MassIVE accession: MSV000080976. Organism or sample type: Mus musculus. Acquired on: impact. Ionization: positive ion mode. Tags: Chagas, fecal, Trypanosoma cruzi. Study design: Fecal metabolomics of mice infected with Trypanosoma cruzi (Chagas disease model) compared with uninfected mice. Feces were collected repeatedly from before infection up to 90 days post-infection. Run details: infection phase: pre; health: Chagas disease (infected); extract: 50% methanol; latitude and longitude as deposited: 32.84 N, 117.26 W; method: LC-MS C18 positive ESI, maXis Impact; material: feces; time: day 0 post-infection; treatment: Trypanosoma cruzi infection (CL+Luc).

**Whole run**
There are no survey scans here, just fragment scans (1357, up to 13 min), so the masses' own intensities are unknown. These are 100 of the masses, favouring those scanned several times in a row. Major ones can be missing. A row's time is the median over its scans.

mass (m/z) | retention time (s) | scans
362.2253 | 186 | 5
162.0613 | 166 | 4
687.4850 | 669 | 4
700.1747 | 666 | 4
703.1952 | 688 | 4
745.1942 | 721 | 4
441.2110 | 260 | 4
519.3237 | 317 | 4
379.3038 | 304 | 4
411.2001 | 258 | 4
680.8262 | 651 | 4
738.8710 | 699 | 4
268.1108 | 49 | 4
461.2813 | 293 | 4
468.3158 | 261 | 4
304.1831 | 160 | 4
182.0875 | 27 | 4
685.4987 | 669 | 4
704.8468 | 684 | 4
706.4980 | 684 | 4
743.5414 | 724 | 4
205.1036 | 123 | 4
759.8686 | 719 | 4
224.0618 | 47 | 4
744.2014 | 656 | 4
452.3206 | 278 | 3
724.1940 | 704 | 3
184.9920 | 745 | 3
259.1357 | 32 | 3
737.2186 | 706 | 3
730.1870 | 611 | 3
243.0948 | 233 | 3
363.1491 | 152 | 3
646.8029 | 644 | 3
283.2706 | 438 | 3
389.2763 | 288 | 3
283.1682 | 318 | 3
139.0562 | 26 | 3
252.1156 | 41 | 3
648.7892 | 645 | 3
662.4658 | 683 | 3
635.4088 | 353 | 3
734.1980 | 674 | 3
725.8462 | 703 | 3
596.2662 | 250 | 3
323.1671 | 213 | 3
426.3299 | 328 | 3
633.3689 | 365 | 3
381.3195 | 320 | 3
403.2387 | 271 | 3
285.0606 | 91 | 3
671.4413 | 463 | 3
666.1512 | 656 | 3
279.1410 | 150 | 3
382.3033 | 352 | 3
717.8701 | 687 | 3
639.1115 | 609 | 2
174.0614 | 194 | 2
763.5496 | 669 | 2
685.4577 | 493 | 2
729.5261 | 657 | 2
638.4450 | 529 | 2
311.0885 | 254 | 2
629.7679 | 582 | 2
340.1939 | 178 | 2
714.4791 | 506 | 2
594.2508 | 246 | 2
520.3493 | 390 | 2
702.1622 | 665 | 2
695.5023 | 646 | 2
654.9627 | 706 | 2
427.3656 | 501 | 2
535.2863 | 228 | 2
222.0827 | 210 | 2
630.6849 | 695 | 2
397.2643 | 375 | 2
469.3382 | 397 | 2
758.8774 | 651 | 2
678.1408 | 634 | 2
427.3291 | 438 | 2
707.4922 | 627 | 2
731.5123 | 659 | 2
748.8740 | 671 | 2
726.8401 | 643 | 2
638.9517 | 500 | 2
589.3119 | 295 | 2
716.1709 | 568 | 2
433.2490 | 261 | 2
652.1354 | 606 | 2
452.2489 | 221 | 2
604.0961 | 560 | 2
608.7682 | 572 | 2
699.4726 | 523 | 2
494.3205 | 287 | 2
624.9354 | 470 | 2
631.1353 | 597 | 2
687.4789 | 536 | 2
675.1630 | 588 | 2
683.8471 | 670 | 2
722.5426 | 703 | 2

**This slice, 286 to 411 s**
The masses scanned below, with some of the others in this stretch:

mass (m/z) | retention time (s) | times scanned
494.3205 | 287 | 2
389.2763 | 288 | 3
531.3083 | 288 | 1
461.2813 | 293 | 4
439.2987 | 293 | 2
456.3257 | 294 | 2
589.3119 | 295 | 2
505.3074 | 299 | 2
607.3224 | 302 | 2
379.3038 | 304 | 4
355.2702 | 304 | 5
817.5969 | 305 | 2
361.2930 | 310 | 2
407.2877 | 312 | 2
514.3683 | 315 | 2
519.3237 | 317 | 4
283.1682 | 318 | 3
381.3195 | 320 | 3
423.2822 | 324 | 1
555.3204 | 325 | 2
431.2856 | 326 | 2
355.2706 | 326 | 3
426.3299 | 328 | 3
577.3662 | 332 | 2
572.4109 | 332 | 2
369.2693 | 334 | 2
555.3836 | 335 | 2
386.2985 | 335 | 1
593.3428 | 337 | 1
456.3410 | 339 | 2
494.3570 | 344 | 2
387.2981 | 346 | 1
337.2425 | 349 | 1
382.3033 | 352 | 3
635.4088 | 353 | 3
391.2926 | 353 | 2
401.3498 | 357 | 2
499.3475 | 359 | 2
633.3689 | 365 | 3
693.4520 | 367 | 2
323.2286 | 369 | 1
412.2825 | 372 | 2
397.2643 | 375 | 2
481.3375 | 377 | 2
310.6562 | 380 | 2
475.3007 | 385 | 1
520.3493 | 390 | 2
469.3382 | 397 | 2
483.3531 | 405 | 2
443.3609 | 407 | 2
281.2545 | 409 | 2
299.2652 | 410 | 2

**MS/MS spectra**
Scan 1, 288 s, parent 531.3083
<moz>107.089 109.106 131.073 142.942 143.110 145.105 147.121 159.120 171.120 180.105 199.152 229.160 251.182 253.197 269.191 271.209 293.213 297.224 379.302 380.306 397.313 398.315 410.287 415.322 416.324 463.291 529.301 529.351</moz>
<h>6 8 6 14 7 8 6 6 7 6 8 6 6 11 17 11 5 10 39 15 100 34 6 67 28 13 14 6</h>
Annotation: Tentative composition C27H48O8P+. A better scan would help confirm this.

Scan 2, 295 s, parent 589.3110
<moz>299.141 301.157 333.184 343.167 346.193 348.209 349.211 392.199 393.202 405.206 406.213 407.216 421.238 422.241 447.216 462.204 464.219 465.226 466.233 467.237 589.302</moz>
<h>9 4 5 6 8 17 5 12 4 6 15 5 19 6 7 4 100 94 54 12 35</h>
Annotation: Ion C33H41N4O6+, likely [M+H]+ of C33H40N4O6; structure open.
Possible structures for C33H40N4O6 [M+H]+ (probability):
- CC=C1C(=CC2=NC(=Cc3[nH]c(CC4NC(=O)C(CC)=C4C)c(C)c3CCC(=O)O)C(CCC(=O)O)=C2C)NC(=O)C1C (in silico), p=0.13
- none of these, p=0.87
Peaks:
- 299.141 C17H19N2O3+
- 343.167 C19H23N2O4+
- 346.193 C22H24N3O+
- 348.209 C22H26N3O+
- 392.199 C23H26N3O3+
- 406.213 C24H28N3O3+
- 447.216 C28H31O5+
- 464.219 C26H30N3O5+
- 465.226 C28H33O6+
- 466.233 C26H32N3O5+
- 589.302 precursor

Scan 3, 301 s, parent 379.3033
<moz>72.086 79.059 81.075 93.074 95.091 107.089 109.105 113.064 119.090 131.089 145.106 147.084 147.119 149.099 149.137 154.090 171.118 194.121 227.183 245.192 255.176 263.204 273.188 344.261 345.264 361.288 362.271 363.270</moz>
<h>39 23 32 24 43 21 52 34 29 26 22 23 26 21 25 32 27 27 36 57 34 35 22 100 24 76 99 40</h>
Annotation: No confident formula. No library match.

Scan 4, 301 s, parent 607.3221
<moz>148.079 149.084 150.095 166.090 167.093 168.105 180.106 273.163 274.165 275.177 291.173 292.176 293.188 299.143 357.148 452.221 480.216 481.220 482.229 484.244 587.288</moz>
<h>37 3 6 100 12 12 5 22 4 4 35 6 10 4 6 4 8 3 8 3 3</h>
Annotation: Ion C33H43N4O7+, likely [M+H]+ of C33H42N4O7; structure open. Much of the strong signal is not assigned to this ion.

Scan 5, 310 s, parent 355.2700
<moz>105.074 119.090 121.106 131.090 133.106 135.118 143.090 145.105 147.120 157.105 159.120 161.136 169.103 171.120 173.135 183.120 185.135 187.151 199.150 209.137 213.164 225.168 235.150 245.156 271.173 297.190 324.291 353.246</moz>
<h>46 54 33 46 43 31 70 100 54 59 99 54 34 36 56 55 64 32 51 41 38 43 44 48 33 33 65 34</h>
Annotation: Tentative formulas, best first: C21H39O2S+ 0.32. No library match.

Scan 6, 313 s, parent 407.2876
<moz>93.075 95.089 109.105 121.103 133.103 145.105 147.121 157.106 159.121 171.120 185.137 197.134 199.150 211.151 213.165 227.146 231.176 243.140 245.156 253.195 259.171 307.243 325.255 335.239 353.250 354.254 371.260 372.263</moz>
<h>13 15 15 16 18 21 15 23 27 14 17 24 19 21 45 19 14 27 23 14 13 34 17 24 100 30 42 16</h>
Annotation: No confident formula. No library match.

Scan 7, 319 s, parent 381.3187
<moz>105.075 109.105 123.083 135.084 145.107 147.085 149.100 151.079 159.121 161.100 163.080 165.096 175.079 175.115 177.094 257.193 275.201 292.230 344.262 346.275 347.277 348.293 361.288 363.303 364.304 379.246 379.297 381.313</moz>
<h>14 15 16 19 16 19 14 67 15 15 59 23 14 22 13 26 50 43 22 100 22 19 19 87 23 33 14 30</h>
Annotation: No confident formula. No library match.

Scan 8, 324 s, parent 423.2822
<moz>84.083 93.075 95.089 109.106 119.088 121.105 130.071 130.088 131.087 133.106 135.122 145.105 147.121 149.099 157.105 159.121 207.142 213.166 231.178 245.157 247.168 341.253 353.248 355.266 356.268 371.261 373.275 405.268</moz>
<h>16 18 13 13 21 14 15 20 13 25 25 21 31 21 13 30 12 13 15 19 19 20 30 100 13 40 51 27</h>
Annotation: No confident formula. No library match.

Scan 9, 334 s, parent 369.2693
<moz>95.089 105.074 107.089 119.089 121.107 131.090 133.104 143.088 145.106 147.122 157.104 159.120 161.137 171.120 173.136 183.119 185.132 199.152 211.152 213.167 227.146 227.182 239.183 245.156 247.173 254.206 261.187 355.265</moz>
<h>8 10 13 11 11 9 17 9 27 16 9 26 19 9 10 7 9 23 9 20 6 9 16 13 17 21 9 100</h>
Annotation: Tentative formulas, best first: C19H37N4OS+ 0.12. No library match.

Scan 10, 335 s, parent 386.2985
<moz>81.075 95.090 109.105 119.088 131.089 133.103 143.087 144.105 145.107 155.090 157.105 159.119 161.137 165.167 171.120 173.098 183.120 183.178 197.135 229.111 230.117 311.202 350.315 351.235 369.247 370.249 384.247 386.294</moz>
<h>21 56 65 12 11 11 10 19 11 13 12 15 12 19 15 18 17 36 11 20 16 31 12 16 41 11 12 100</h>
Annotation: No confident formula. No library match.

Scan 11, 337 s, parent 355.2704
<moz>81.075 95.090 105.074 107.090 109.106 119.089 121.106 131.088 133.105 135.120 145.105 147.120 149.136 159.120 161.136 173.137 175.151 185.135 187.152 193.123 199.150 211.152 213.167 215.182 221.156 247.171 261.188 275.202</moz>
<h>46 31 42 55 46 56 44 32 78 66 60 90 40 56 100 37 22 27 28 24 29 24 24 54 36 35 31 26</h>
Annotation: Tentative formulas, best first: C21H39O2S+ 0.28. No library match.

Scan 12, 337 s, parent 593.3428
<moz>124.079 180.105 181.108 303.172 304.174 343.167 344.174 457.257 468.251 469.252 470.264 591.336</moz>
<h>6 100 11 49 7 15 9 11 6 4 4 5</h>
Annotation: The ion is C33H45N4O6+.

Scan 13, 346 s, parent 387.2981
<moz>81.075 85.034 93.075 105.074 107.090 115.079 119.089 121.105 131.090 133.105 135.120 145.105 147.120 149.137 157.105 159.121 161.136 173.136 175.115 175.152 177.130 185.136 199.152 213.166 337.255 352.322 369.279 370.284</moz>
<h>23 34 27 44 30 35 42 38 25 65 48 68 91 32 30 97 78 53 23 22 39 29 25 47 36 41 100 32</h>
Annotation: No confident formula. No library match.

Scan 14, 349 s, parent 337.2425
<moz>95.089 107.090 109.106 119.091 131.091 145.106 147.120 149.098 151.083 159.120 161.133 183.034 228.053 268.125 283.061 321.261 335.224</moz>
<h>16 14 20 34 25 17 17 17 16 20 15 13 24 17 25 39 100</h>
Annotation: Tentative composition C20H33O4+. A better scan would help confirm this.

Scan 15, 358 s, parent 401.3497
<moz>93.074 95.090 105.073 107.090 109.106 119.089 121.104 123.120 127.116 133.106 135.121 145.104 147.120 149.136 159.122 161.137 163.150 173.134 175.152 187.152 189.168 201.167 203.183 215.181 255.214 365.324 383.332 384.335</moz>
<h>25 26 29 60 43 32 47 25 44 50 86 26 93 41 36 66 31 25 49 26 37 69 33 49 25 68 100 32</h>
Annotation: No confident formula. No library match.

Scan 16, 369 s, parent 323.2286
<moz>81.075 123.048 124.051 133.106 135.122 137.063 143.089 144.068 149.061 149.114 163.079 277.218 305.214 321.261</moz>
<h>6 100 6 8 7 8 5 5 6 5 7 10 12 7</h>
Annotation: Tentative formulas, best first: C16H35O4S+ 0.16. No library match.

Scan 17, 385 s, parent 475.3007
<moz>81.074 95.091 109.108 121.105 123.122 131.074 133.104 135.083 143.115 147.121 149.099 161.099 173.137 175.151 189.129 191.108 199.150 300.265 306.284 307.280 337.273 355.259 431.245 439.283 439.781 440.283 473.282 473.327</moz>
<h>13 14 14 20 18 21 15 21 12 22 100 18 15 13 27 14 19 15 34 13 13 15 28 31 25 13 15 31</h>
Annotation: Precursor loses 2 H2O to 439.283. No confident formula. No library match.

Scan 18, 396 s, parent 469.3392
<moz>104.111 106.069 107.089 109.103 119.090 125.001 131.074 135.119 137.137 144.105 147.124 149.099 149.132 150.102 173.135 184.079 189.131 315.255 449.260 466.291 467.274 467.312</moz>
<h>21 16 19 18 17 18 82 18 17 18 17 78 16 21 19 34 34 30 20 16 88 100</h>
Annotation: No confident formula. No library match.

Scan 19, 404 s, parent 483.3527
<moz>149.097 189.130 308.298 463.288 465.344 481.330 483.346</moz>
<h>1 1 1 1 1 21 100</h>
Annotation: Tentative formulas, best first: C31H47O4+ 0.43. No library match.

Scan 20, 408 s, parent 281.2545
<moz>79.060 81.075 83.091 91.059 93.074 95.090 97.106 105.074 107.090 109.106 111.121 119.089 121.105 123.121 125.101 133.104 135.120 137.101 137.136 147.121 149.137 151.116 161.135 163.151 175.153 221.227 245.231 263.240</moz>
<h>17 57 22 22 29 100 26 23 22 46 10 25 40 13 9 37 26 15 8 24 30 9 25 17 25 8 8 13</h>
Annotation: No confident formula. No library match.

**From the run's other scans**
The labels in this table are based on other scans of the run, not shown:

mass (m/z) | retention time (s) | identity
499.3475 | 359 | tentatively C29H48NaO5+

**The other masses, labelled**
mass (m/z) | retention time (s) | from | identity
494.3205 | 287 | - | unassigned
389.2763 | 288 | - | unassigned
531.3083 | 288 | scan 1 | tentatively C27H48O8P+
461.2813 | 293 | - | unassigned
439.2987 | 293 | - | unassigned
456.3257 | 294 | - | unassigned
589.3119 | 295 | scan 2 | probably C33H40N4O6 [M+H]+
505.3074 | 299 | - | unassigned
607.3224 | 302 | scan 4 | probably C33H42N4O7 [M+H]+ (the spectrum may be mixed)
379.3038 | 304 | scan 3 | unassigned
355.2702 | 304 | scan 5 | unassigned
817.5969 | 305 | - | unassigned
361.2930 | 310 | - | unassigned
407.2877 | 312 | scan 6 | unassigned
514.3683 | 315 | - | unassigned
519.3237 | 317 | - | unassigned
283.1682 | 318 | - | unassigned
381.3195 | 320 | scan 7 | unassigned
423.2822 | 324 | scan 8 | unassigned
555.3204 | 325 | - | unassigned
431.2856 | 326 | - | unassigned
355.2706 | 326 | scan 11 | unassigned
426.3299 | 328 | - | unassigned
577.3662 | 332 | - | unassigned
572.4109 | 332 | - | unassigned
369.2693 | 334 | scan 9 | unassigned
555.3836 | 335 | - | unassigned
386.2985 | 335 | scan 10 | unassigned
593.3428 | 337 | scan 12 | probably C33H45N4O6+
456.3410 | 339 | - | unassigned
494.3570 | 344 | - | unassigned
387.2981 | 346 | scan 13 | unassigned
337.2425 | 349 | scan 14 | tentatively C20H33O4+
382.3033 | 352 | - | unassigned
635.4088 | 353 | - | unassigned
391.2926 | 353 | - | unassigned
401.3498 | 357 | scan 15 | unassigned
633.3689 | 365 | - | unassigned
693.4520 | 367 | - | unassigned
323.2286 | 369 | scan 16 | unassigned
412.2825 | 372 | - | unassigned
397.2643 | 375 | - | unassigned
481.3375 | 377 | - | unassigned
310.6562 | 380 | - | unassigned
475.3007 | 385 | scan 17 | unassigned
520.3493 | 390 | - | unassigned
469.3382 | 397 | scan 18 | unassigned
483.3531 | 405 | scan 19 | unassigned
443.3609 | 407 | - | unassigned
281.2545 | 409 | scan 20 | unassigned
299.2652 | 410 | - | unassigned